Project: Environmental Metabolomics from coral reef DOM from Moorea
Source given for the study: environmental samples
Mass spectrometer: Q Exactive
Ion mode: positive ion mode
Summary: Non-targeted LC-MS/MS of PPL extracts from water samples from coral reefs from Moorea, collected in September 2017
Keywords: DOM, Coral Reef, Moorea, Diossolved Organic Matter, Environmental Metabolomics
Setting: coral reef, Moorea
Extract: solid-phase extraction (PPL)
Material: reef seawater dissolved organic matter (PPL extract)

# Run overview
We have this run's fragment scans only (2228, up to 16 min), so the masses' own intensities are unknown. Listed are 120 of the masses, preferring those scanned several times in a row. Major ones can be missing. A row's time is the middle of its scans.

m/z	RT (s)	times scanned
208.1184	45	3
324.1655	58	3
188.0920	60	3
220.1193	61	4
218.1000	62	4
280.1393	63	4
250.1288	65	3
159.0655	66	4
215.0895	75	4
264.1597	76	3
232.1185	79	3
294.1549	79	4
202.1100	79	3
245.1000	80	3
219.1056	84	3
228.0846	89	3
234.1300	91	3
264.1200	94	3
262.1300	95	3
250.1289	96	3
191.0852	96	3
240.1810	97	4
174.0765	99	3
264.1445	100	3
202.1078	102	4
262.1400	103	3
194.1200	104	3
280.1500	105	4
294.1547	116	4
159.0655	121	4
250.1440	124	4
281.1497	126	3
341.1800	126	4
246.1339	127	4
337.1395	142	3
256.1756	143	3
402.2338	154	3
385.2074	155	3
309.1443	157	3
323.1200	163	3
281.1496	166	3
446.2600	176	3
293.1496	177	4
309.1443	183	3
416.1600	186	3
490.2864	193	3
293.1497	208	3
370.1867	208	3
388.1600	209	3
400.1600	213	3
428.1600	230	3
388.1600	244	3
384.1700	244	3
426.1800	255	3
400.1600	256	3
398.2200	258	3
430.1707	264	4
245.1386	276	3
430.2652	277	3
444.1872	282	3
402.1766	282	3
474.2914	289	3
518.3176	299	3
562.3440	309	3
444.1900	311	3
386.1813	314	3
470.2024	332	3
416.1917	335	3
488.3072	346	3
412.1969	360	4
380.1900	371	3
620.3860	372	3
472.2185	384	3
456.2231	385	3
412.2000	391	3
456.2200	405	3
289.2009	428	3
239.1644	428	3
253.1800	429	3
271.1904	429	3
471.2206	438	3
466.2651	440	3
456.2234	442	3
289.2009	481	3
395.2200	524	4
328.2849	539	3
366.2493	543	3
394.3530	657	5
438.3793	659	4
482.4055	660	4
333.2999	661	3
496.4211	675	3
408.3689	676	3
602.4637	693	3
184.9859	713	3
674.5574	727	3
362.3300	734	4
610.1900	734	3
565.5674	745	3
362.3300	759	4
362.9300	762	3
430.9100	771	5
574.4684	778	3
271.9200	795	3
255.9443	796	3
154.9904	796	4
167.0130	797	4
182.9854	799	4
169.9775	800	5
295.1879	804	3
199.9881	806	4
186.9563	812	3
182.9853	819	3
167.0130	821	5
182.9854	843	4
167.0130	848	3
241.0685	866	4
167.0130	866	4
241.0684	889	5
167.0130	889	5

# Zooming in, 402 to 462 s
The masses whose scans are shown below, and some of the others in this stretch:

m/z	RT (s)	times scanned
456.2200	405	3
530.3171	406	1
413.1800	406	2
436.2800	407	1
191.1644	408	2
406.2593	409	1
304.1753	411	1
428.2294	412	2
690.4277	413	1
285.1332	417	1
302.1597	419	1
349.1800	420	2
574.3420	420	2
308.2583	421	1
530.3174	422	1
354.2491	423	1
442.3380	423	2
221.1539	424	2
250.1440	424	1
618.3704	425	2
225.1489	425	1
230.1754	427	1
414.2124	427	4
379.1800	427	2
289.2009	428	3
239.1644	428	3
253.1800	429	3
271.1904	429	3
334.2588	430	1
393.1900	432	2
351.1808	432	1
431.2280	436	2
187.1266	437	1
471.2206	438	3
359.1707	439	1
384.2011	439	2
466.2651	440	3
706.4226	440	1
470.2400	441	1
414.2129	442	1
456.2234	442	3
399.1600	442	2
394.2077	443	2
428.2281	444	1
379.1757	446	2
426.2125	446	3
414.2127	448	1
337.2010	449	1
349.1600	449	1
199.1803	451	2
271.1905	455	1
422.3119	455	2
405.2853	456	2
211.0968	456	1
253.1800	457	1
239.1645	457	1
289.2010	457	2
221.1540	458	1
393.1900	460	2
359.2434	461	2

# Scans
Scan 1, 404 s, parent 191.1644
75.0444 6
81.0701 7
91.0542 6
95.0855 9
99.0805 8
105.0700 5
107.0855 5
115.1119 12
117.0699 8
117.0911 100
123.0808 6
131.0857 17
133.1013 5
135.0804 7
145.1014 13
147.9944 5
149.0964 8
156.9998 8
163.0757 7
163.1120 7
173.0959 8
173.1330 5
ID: Ion C10H23O3+, likely [M+H]+ of C10H22O3; structure open.
Annotated peaks:
117.0911 = C6H13O2+ (C4H10O lost)
115.1119 = C7H15O+ (C3H8O2 lost)
107.0855 = C8H11+
99.0805 = C6H11O+
95.0855 = C7H11+
81.0701 = C6H9+
75.0444 = C3H7O2+ (C7H16O lost)

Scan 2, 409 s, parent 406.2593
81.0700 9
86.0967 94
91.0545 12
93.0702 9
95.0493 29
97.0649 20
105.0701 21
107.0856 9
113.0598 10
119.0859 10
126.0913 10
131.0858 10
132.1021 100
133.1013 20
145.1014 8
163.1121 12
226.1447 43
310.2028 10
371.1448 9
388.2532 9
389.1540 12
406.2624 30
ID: Composition C23H36NO5+; not identified further.
Annotated peaks:
406.2624 = C23H36NO5+ precursor
310.2028 = C17H28NO4+ (C6H8O lost)
226.1447 = C12H20NO3+ (C11H16O2 lost)
163.1121 = C11H15O+
145.1014 = C11H13+
133.1013 = C10H13+
132.1021 = C6H14NO2+
131.0858 = C10H11+
126.0913 = C7H12NO+
119.0859 = C9H11+
113.0598 = C6H9O2+
107.0856 = C8H11+
105.0701 = C8H9+
97.0649 = C6H9O+
95.0493 = C6H7O+
93.0702 = C7H9+
91.0545 = C7H7+
86.0967 = C5H12N+
81.0700 = C6H9+

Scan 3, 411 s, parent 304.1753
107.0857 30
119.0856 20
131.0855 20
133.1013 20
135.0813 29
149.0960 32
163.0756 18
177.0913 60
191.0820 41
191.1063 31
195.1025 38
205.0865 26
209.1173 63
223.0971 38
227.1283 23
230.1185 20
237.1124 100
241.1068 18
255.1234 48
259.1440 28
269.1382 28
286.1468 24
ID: Ion C14H26NO6+, likely [M+NH4]+ of C14H22O6; structure open.
Annotated peaks:
269.1382 = C14H21O5+ (H2O + NH3 lost)
255.1234 = C13H19O5+
241.1068 = C12H17O5+
237.1124 = C13H17O4+
227.1283 = C12H19O4+ (C2H7NO2 lost)
223.0971 = C12H15O4+
209.1173 = C12H17O3+
205.0865 = C12H13O3+
195.1025 = C11H15O3+
191.1063 = C12H15O2+
177.0913 = C11H13O2+
163.0756 = C10H11O2+
149.0960 = C10H13O+
135.0813 = C9H11O+
133.1013 = C10H13+
131.0855 = C10H11+
119.0856 = C9H11+
107.0857 = C8H11+ (C6H15NO6 lost)

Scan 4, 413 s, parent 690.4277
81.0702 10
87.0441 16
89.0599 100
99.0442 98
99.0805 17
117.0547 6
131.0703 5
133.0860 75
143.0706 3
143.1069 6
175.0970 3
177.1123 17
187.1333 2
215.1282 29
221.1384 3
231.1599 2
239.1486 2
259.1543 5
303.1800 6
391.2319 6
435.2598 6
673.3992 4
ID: Ion C31H64NO15+, likely [M+NH4]+ of C31H60O15; structure open. Likely class: Organooxygen compounds.
Possible structures for C31H60O15 [M+NH4]+ (probability):
C#CCOCCOCCOCCOCCOCCOCCOCCOCCOCCOCCOCCOCCOCCOCCO: 19%
C=CC(=O)OCCOCCOCCOCCOCCOCCOCCOCCOCCOCCOCCOCCOCCOCC: 6%
something else: 75%
Annotated peaks:
673.3992 = C31H61O15+ (NH3 lost)
303.1800 = C15H27O6+
259.1543 = C13H23O5+
215.1282 = C11H19O4+
177.1123 = C8H17O4+
143.1069 = C8H15O2+
133.0860 = C6H13O3+
131.0703 = C6H11O3+
117.0547 = C5H9O3+
99.0805 = C6H11O+
99.0442 = C5H7O2+
89.0599 = C4H9O2+
87.0441 = C4H7O2+
81.0702 = C6H9+

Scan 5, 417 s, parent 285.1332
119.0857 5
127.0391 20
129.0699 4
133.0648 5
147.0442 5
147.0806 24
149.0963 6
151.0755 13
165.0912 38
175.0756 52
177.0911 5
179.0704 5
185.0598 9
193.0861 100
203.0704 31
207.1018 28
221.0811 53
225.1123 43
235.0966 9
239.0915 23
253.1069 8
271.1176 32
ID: Ion C14H21O6+, likely [M+H]+ of C14H20O6; structure open.
Annotated peaks:
271.1176 = C13H19O6+ (CH2 lost)
253.1069 = C13H17O5+ (CH4O lost)
239.0915 = C12H15O5+ (C2H6O lost)
235.0966 = C13H15O4+
225.1123 = C12H17O4+ (C2H4O2 lost)
221.0811 = C12H13O4+
207.1018 = C12H15O3+ (C2H6O3 lost)
203.0704 = C12H11O3+
193.0861 = C11H13O3+ (C3H8O3 lost)
185.0598 = C12H9O2+
179.0704 = C10H11O3+ (C4H10O3 lost)
177.0911 = C11H13O2+ (C3H8O4 lost)
175.0756 = C11H11O2+
165.0912 = C10H13O2+ (C4H8O4 lost)
151.0755 = C9H11O2+ (C5H10O4 lost)
149.0963 = C10H13O+ (C4H8O5 lost)
147.0806 = C10H11O+ (C4H10O5 lost)
147.0442 = C9H7O2+
133.0648 = C9H9O+ (C5H12O5 lost)
127.0391 = C6H7O3+ (C8H14O3 lost)
119.0857 = C9H11+ (C5H10O6 lost)

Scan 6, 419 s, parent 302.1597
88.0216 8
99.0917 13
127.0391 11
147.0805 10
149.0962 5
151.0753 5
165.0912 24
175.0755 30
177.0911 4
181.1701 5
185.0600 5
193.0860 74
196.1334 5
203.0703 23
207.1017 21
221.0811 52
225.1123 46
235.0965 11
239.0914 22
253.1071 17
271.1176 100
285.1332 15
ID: Comes out with scan 5, and the two masses fit one molecule, C14H20O6, as [M+H]+ there and [M+NH4]+ here. So this ion is probably C14H24NO6+.
Annotated peaks:
285.1332 = C14H21O6+ (NH3 lost)
271.1176 = C13H19O6+ (CH5N lost)
253.1071 = C13H17O5+
239.0914 = C12H15O5+
235.0965 = C13H15O4+
225.1123 = C12H17O4+ (C2H7NO2 lost)
221.0811 = C12H13O4+
207.1017 = C12H15O3+
203.0703 = C12H11O3+
196.1334 = C11H18NO2+ (C3H6O4 lost)
193.0860 = C11H13O3+
185.0600 = C12H9O2+
175.0755 = C11H11O2+
165.0912 = C10H13O2+ (C4H11NO4 lost)
151.0753 = C9H11O2+ (C5H13NO4 lost)
149.0962 = C10H13O+ (C4H11NO5 lost)
147.0805 = C10H11O+
127.0391 = C6H7O3+ (C8H17NO3 lost)

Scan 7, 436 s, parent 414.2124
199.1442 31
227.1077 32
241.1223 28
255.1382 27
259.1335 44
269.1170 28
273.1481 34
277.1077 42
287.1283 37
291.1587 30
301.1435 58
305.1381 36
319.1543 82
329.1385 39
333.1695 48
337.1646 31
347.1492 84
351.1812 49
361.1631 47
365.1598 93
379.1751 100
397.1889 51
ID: Ion C20H32NO8+, likely [M+NH4]+ of C20H28O8; structure open.
Annotated peaks:
379.1751 = C20H27O7+ (H2O + NH3 lost)
365.1598 = C19H25O7+
351.1812 = C19H27O6+ (CH5NO2 lost)
347.1492 = C19H23O6+
337.1646 = C18H25O6+ (C2H7NO2 lost)
333.1695 = C19H25O5+
329.1385 = C19H21O5+
319.1543 = C18H23O5+
305.1381 = C17H21O5+
301.1435 = C18H21O4+
291.1587 = C17H23O4+ (C3H9NO4 lost)
287.1283 = C17H19O4+
273.1481 = C17H21O3+
269.1170 = C17H17O3+
255.1382 = C17H19O2+
227.1077 = C15H15O2+

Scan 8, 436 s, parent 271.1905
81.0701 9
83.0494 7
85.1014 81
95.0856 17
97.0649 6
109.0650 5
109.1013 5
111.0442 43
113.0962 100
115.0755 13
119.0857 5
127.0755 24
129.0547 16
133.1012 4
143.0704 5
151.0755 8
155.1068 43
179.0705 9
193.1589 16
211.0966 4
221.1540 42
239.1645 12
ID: Ion C15H27O4+, likely [M+H]+ of C15H26O4; structure open.
Annotated peaks:
239.1645 = C14H23O3+ (CH4O lost)
221.1540 = C14H21O2+
193.1589 = C13H21O+ (C2H6O3 lost)
155.1068 = C9H15O2+ (C6H12O2 lost)
143.0704 = C7H11O3+ (C8H16O lost)
133.1012 = C10H13+
129.0547 = C6H9O3+ (C9H18O lost)
127.0755 = C7H11O2+ (C8H16O2 lost)
119.0857 = C9H11+
115.0755 = C6H11O2+ (C9H16O2 lost)
113.0962 = C7H13O+ (C8H14O3 lost)
111.0442 = C6H7O2+ (C9H20O2 lost)
109.1013 = C8H13+ (C7H14O4 lost)
109.0650 = C7H9O+ (C8H18O3 lost)
97.0649 = C6H9O+ (C9H18O3 lost)
95.0856 = C7H11+ (C8H16O4 lost)
85.1014 = C6H13+ (C9H14O4 lost)
83.0494 = C5H7O+ (C10H20O3 lost)
81.0701 = C6H9+ (C9H18O4 lost)

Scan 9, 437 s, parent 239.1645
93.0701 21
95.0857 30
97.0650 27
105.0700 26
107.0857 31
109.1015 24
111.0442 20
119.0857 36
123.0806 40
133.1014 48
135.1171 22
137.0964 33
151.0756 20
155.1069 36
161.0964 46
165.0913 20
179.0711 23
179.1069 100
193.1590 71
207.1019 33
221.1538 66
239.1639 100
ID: Composition C14H23O3+; not identified further.
Annotated peaks:
239.1639 = C14H23O3+ precursor
221.1538 = C14H21O2+ (H2O lost)
193.1590 = C13H21O+ (CH2O2 lost)
179.1069 = C11H15O2+ (C3H8O lost)
165.0913 = C10H13O2+ (C4H10O lost)
161.0964 = C11H13O+
155.1069 = C9H15O2+ (C5H8O lost)
151.0756 = C9H11O2+ (C5H12O lost)
137.0964 = C9H13O+ (C5H10O2 lost)
135.1171 = C10H15+ (C4H8O3 lost)
133.1014 = C10H13+ (C4H10O3 lost)
123.0806 = C8H11O+ (C6H12O2 lost)
119.0857 = C9H11+ (C5H12O3 lost)
111.0442 = C6H7O2+ (C8H16O lost)
109.1015 = C8H13+ (C6H10O3 lost)
107.0857 = C8H11+ (C6H12O3 lost)
105.0700 = C8H9+ (C6H14O3 lost)
97.0650 = C6H9O+ (C8H14O2 lost)
95.0857 = C7H11+ (C7H12O3 lost)
93.0701 = C7H9+ (C7H14O3 lost)

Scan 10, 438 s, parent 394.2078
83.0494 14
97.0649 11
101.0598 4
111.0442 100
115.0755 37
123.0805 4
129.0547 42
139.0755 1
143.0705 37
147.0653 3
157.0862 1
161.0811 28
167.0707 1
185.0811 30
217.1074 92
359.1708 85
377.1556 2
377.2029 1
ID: Ion C17H32NO9+, likely [M+NH4]+ of C17H28O9; structure open.
Annotated peaks:
359.1708 = C17H27O8+ (H2O + NH3 lost)
217.1074 = C10H17O5+ (C7H15NO4 lost)
185.0811 = C9H13O4+
161.0811 = C7H13O4+
143.0705 = C7H11O3+
129.0547 = C6H9O3+
115.0755 = C6H11O2+
111.0442 = C6H7O2+
97.0649 = C6H9O+
83.0494 = C5H7O+

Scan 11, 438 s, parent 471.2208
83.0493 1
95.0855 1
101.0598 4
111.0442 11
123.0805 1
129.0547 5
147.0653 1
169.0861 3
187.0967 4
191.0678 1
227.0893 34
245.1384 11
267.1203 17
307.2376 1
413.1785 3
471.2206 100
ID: Ion C21H36NaO10+, likely [M+Na]+ of C21H36O10; structure open.
Annotated peaks:
471.2206 = C21H36NaO10+ precursor
413.1785 = C18H30NaO9+ (C3H6O lost)
267.1203 = C12H20NaO5+
245.1384 = C12H21O5+
227.0893 = C9H16NaO5+
187.0967 = C9H15O4+
169.0861 = C9H13O3+
129.0547 = C6H9O3+
111.0442 = C6H7O2+
101.0598 = C5H9O2+
83.0493 = C5H7O+

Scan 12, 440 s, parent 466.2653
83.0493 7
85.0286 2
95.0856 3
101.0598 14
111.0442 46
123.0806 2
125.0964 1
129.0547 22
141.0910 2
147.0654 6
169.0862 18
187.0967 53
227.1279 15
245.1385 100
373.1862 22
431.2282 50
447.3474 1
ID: Appears at about the same time as scan 11, and together they fit one molecule, C21H36O10, as [M+Na]+ there and [M+NH4]+ here. So this ion is probably C21H40NO10+.
Annotated peaks:
431.2282 = C21H35O9+ (H2O + NH3 lost)
373.1862 = C18H29O8+
245.1385 = C12H21O5+
227.1279 = C12H19O4+
187.0967 = C9H15O4+
169.0862 = C9H13O3+
147.0654 = C6H11O4+
129.0547 = C6H9O3+
111.0442 = C6H7O2+
101.0598 = C5H9O2+
83.0493 = C5H7O+

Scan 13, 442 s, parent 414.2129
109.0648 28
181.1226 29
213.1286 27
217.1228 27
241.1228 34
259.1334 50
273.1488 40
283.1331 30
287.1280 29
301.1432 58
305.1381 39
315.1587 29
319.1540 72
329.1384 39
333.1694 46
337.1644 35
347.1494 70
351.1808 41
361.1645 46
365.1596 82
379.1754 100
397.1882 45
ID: Ion C20H32NO8+, likely [M+NH4]+ of C20H28O8; structure open.
Annotated peaks:
379.1754 = C20H27O7+ (H2O + NH3 lost)
365.1596 = C19H25O7+
361.1645 = C20H25O6+ (2 H2O + NH3 lost)
351.1808 = C19H27O6+ (CH5NO2 lost)
347.1494 = C19H23O6+
337.1644 = C18H25O6+ (C2H7NO2 lost)
333.1694 = C19H25O5+
329.1384 = C19H21O5+
319.1540 = C18H23O5+
315.1587 = C19H23O4+
305.1381 = C17H21O5+
301.1432 = C18H21O4+
287.1280 = C17H19O4+
283.1331 = C18H19O3+
273.1488 = C17H21O3+
217.1228 = C14H17O2+ (C6H15NO6 lost)
181.1226 = C11H17O2+
109.0648 = C7H9O+

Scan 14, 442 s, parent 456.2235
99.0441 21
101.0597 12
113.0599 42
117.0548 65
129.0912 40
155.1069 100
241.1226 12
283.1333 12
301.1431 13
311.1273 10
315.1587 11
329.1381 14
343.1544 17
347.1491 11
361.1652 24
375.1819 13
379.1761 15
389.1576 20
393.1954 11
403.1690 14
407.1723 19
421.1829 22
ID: Ion C22H34NO9+, likely [M+NH4]+ of C22H30O9; structure open.
Annotated peaks:
379.1761 = C20H27O7+ (C2H7NO2 lost)
375.1819 = C21H27O6+
361.1652 = C20H25O6+
347.1491 = C19H23O6+
343.1544 = C20H23O5+
329.1381 = C19H21O5+
315.1587 = C19H23O4+
311.1273 = C19H19O4+
241.1226 = C16H17O2+
155.1069 = C9H15O2+
129.0912 = C7H13O2+
117.0548 = C5H9O3+
113.0599 = C6H9O2+
101.0597 = C5H9O2+
99.0441 = C5H7O2+

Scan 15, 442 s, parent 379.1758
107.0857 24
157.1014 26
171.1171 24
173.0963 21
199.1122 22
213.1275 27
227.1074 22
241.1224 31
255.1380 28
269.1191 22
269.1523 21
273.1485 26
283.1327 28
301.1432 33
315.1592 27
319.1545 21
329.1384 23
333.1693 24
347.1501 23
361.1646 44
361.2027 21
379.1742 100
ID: Composition C20H27O7+; not identified further.
Annotated peaks:
379.1742 = C20H27O7+ precursor
361.1646 = C20H25O6+ (H2O lost)
347.1501 = C19H23O6+ (CH4O lost)
333.1693 = C19H25O5+ (CH2O2 lost)
329.1384 = C19H21O5+
319.1545 = C18H23O5+ (C2H4O2 lost)
315.1592 = C19H23O4+ (CH2O2 + H2O lost)
301.1432 = C18H21O4+ (C2H6O3 lost)
283.1327 = C18H19O3+
273.1485 = C17H21O3+ (C3H6O4 lost)
255.1380 = C17H19O2+ (C3H8O5 lost)
241.1224 = C16H17O2+ (C4H10O5 lost)
227.1074 = C15H15O2+ (C5H12O5 lost)
213.1275 = C15H17O+ (C5H10O6 lost)
199.1122 = C14H15O+ (C6H12O6 lost)
173.0963 = C12H13O+
171.1171 = C13H15+
157.1014 = C12H13+
107.0857 = C8H11+

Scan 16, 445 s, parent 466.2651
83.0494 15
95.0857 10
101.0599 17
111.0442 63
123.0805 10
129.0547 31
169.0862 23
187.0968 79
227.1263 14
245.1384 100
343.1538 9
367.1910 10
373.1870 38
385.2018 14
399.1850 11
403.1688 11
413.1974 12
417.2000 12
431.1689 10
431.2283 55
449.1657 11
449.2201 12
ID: Comes out with scan 11, and together they fit one molecule, C21H36O10, as [M+Na]+ there and [M+NH4]+ here. The ion is then C21H40NO10+.
Annotated peaks:
431.2283 = C21H35O9+ (H2O + NH3 lost)
373.1870 = C18H29O8+
245.1384 = C12H21O5+
187.0968 = C9H15O4+
169.0862 = C9H13O3+
129.0547 = C6H9O3+
123.0805 = C8H11O+
111.0442 = C6H7O2+
101.0599 = C5H9O2+
95.0857 = C7H11+
83.0494 = C5H7O+

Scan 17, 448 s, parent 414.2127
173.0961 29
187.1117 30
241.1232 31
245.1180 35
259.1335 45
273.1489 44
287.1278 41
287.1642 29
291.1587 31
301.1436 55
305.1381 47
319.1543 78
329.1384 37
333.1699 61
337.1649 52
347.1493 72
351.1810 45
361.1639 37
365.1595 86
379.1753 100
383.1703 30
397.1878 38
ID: Ion C20H32NO8+, likely [M+NH4]+ of C20H28O8; structure open.
Annotated peaks:
383.1703 = C19H27O8+ (CH5N lost)
379.1753 = C20H27O7+ (H2O + NH3 lost)
365.1595 = C19H25O7+
361.1639 = C20H25O6+ (2 H2O + NH3 lost)
351.1810 = C19H27O6+ (CH5NO2 lost)
347.1493 = C19H23O6+
337.1649 = C18H25O6+ (C2H7NO2 lost)
333.1699 = C19H25O5+
329.1384 = C19H21O5+
319.1543 = C18H23O5+
305.1381 = C17H21O5+
301.1436 = C18H21O4+
291.1587 = C17H23O4+ (C3H9NO4 lost)
287.1642 = C18H23O3+
287.1278 = C17H19O4+
273.1489 = C17H21O3+
187.1117 = C13H15O+
173.0961 = C12H13O+

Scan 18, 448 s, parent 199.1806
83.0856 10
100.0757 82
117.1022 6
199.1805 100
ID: Ion C11H23N2O+, likely [M+H]+ of C11H22N2O; structure open.
Possible structures for C11H22N2O [M+H]+ (probability):
O=CNCCCCNC1CCCCC1 (in silico): 7%
5-(cyclohexylamino)pentanamide, NC(=O)CCCCNC1CCCCC1: 4%
N-[3-(cyclohexylamino)propyl]acetamide, CC(=O)NCCCNC1CCCCC1 (in silico): 4%
something else: 85%
Annotated peaks:
199.1805 = C11H23N2O+ precursor
117.1022 = C5H13N2O+ (C6H10 lost)
100.0757 = C5H10NO+ (C6H13N lost)
83.0856 = C6H11+ (C5H12N2O lost)

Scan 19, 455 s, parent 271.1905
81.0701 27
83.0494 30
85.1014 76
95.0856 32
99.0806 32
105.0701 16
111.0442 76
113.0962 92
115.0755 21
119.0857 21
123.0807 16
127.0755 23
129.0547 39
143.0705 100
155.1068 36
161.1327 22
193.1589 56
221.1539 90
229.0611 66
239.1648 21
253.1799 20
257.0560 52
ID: Ion C15H27O4+, likely [M+H]+ of C15H26O4; structure open.
Annotated peaks:
253.1799 = C15H25O3+ (H2O lost)
239.1648 = C14H23O3+ (CH4O lost)
221.1539 = C14H21O2+
193.1589 = C13H21O+ (C2H6O3 lost)
161.1327 = C12H17+
155.1068 = C9H15O2+ (C6H12O2 lost)
143.0705 = C7H11O3+ (C8H16O lost)
129.0547 = C6H9O3+ (C9H18O lost)
127.0755 = C7H11O2+ (C8H16O2 lost)
123.0807 = C8H11O+ (C7H16O3 lost)
119.0857 = C9H11+
115.0755 = C6H11O2+ (C9H16O2 lost)
113.0962 = C7H13O+ (C8H14O3 lost)
111.0442 = C6H7O2+ (C9H20O2 lost)
105.0701 = C8H9+
99.0806 = C6H11O+ (C9H16O3 lost)
95.0856 = C7H11+ (C8H16O4 lost)
85.1014 = C6H13+ (C9H14O4 lost)
83.0494 = C5H7O+ (C10H20O3 lost)
81.0701 = C6H9+ (C9H18O4 lost)

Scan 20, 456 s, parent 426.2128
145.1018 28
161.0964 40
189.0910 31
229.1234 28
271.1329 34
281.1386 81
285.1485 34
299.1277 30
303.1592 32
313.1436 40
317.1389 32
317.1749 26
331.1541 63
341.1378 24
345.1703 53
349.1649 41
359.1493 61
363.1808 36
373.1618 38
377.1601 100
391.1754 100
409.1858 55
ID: Ion C21H32NO8+, likely [M+NH4]+ of C21H28O8; structure open.
Annotated peaks:
409.1858 = C21H29O8+ (NH3 lost)
391.1754 = C21H27O7+ (H2O + NH3 lost)
377.1601 = C20H25O7+
363.1808 = C20H27O6+ (CH5NO2 lost)
359.1493 = C20H23O6+
349.1649 = C19H25O6+ (C2H7NO2 lost)
345.1703 = C20H25O5+
341.1378 = C20H21O5+
331.1541 = C19H23O5+
317.1749 = C19H25O4+ (C2H7NO4 lost)
317.1389 = C18H21O5+
313.1436 = C19H21O4+
303.1592 = C18H23O4+ (C3H9NO4 lost)
299.1277 = C18H19O4+
285.1485 = C18H21O3+
281.1386 = C15H21O5+ (C6H11NO3 lost)
229.1234 = C15H17O2+ (C6H15NO6 lost)
189.0910 = C12H13O2+
161.0964 = C11H13O+
145.1018 = C11H13+

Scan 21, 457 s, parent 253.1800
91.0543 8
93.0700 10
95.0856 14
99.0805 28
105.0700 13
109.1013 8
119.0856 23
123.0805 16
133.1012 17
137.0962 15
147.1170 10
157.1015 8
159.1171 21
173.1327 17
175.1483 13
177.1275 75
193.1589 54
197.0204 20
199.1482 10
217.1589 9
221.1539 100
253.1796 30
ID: Comes out with scan 19, and the two masses fit one molecule, C15H26O4, as [M+H]+ there and [M+H-H2O]+ here. That would make the ion C15H25O3+.
Annotated peaks:
253.1796 = C15H25O3+ precursor
221.1539 = C14H21O2+ (CH4O lost)
217.1589 = C15H21O+ (2 H2O lost)
199.1482 = C15H19+ (3 H2O lost)
193.1589 = C13H21O+ (C2H4O2 lost)
177.1275 = C12H17O+ (C3H8O2 lost)
175.1483 = C13H19+ (C2H6O3 lost)
173.1327 = C13H17+
159.1171 = C12H15+
157.1015 = C12H13+
147.1170 = C11H15+ (C4H10O3 lost)
137.0962 = C9H13O+ (C6H12O2 lost)
133.1012 = C10H13+ (C5H12O3 lost)
123.0805 = C8H11O+ (C7H14O2 lost)
119.0856 = C9H11+ (C6H14O3 lost)
109.1013 = C8H13+ (C7H12O3 lost)
105.0700 = C8H9+ (C7H16O3 lost)
99.0805 = C6H11O+ (C9H14O2 lost)
95.0856 = C7H11+ (C8H14O3 lost)
93.0700 = C7H9+ (C8H16O3 lost)
91.0543 = C7H7+ (C8H18O3 lost)

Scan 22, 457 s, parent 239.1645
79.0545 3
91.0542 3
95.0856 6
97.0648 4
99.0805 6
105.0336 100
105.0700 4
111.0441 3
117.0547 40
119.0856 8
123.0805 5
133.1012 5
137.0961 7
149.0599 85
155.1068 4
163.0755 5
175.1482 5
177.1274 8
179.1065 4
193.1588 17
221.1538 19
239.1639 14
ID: Composition C14H23O3+; not identified further.
Annotated peaks:
239.1639 = C14H23O3+ precursor
221.1538 = C14H21O2+ (H2O lost)
193.1588 = C13H21O+ (CH2O2 lost)
179.1065 = C11H15O2+ (C3H8O lost)
177.1274 = C12H17O+ (C2H6O2 lost)
175.1482 = C13H19+ (CH2O2 + H2O lost)
155.1068 = C9H15O2+ (C5H8O lost)
137.0961 = C9H13O+ (C5H10O2 lost)
133.1012 = C10H13+ (C4H10O3 lost)
123.0805 = C8H11O+ (C6H12O2 lost)
119.0856 = C9H11+ (C5H12O3 lost)
117.0547 = C5H9O3+ (C9H14 lost)
105.0700 = C8H9+ (C6H14O3 lost)
105.0336 = C7H5O+
99.0805 = C6H11O+ (C8H12O2 lost)
95.0856 = C7H11+ (C7H12O3 lost)

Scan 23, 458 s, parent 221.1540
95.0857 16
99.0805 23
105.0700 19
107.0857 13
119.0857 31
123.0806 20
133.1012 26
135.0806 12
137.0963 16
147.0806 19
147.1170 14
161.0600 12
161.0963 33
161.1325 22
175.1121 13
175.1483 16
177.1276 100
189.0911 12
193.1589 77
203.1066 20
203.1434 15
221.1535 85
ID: Composition C14H21O2+; not identified further.
Annotated peaks:
221.1535 = C14H21O2+ precursor
203.1434 = C14H19O+ (H2O lost)
193.1589 = C13H21O+ (CO lost)
177.1276 = C12H17O+ (C2H4O lost)
175.1483 = C13H19+ (CH2O2 lost)
175.1121 = C12H15O+ (C2H6O lost)
161.1325 = C12H17+ (C2H4O2 lost)
161.0963 = C11H13O+ (C3H8O lost)
147.1170 = C11H15+ (C3H6O2 lost)
147.0806 = C10H11O+ (C4H10O lost)
137.0963 = C9H13O+ (C5H8O lost)
135.0806 = C9H11O+ (C5H10O lost)
133.1012 = C10H13+ (C4H8O2 lost)
123.0806 = C8H11O+ (C6H10O lost)
119.0857 = C9H11+ (C5H10O2 lost)
107.0857 = C8H11+ (C6H10O2 lost)
105.0700 = C8H9+ (C6H12O2 lost)
99.0805 = C6H11O+ (C8H10O lost)
95.0857 = C7H11+ (C7H10O2 lost)

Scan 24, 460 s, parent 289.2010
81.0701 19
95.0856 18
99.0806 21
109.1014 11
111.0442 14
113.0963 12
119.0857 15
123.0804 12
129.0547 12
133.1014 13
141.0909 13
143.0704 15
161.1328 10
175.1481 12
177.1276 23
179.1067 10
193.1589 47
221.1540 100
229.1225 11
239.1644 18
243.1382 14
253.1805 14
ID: Ion C15H29O5+, likely [M+H]+ of C15H28O5; structure open.
Annotated peaks:
253.1805 = C15H25O3+ (2 H2O lost)
239.1644 = C14H23O3+
221.1540 = C14H21O2+
193.1589 = C13H21O+
177.1276 = C12H17O+
175.1481 = C13H19+
161.1328 = C12H17+
143.0704 = C7H11O3+ (C8H18O2 lost)
141.0909 = C8H13O2+ (C7H16O3 lost)
133.1014 = C10H13+
129.0547 = C6H9O3+ (C9H20O2 lost)
123.0804 = C8H11O+
119.0857 = C9H11+
113.0963 = C7H13O+ (C8H16O4 lost)
111.0442 = C6H7O2+
109.1014 = C8H13+ (C7H16O5 lost)
99.0806 = C6H11O+ (C9H18O4 lost)
95.0856 = C7H11+ (C8H18O5 lost)
81.0701 = C6H9+

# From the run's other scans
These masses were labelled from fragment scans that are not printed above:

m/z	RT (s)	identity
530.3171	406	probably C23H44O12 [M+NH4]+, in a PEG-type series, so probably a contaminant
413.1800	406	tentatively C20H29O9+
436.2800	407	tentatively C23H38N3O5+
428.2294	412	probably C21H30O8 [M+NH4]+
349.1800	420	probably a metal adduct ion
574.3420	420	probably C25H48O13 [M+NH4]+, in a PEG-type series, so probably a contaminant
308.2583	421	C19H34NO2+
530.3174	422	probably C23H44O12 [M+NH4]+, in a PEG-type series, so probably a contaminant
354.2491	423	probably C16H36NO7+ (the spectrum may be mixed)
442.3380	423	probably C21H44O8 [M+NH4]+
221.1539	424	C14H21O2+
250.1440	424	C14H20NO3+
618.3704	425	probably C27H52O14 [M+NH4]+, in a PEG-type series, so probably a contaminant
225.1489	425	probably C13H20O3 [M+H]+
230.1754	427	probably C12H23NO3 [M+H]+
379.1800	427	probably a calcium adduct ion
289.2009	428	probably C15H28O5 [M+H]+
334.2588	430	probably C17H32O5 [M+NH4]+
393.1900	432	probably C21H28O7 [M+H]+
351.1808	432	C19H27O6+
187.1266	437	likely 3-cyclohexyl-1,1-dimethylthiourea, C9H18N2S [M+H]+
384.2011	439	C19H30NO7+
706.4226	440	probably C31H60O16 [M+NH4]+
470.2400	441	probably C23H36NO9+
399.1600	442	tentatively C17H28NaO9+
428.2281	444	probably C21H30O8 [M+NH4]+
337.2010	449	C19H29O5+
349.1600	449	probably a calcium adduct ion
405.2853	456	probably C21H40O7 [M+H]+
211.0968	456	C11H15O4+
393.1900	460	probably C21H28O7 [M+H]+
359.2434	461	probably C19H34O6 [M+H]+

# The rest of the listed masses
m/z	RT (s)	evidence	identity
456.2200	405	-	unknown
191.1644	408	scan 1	probably C10H22O3 [M+H]+
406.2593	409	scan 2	C23H36NO5+
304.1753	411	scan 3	probably C14H22O6 [M+NH4]+
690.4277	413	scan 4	probably C31H60O15 [M+NH4]+
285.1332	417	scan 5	probably C14H20O6 [M+H]+
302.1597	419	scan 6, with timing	probably [M+NH4]+ of the molecule that gives 285.1332 (C14H20O6)
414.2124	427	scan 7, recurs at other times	probably C20H28O8 [M+NH4]+ (perhaps background, or a peak's tail)
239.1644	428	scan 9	C14H23O3+
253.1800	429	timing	probably [M+H-2H2O]+ of the molecule that gives 289.2009 (C15H28O5)
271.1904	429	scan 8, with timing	probably [M+H-H2O]+ of the molecule that gives 289.2009 (C15H28O5)
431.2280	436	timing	probably [M+H-H2O]+ of the molecule that gives 466.2651 (C21H36O10)
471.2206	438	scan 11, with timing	probably [M+Na]+ of the molecule that gives 466.2651 (C21H36O10)
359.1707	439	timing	probably [M+H-H2O]+ of the molecule that gives 394.2077 (C17H28O9)
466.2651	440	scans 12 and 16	probably C21H36O10 [M+NH4]+
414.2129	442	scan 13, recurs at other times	probably C20H28O8 [M+NH4]+ (perhaps background, or a peak's tail)
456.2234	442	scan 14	probably C22H30O9 [M+NH4]+
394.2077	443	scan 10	probably C17H28O9 [M+NH4]+
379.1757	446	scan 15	C20H27O7+
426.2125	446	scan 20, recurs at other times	probably C21H28O8 [M+NH4]+ (perhaps background, or a peak's tail)
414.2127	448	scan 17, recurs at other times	probably C20H28O8 [M+NH4]+ (perhaps background, or a peak's tail)
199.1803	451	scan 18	probably C11H22N2O [M+H]+
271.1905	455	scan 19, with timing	probably [M+H-H2O]+ of the molecule that gives 289.2010 (C15H28O5)
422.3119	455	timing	probably [M+NH4]+ of the molecule that gives 405.2853 (C21H40O7)
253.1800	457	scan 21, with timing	probably [M+H-2H2O]+ of the molecule that gives 289.2010 (C15H28O5)
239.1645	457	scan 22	C14H23O3+
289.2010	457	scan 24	probably C15H28O5 [M+H]+
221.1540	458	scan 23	C14H21O2+

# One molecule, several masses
- At 417 s, 2 masses probably come from one molecule, C14H20O6: 285.1332 [M+H]+ and 302.1597 [M+NH4]+.
- At 428 s, 3 masses probably come from one molecule, C15H28O5: 289.2009 [M+H]+, 271.1904 [M+H-H2O]+ and 253.1800 [M+H-2H2O]+.
- At 440 s, 3 masses probably come from one molecule, C21H36O10: 466.2651 [M+NH4]+, 471.2206 [M+Na]+ and 431.2280 [M+H-H2O]+.
- At 443 s, 2 masses probably come from one molecule, C17H28O9: 394.2077 [M+NH4]+ and 359.1707 [M+H-H2O]+.
- At 456 s, 2 masses probably come from one molecule, C21H40O7: 405.2853 [M+H]+ and 422.3119 [M+NH4]+.
- At 457 s, 3 masses probably come from one molecule, C15H28O5: 289.2010 [M+H]+, 271.1905 [M+H-H2O]+ and 253.1800 [M+H-2H2O]+.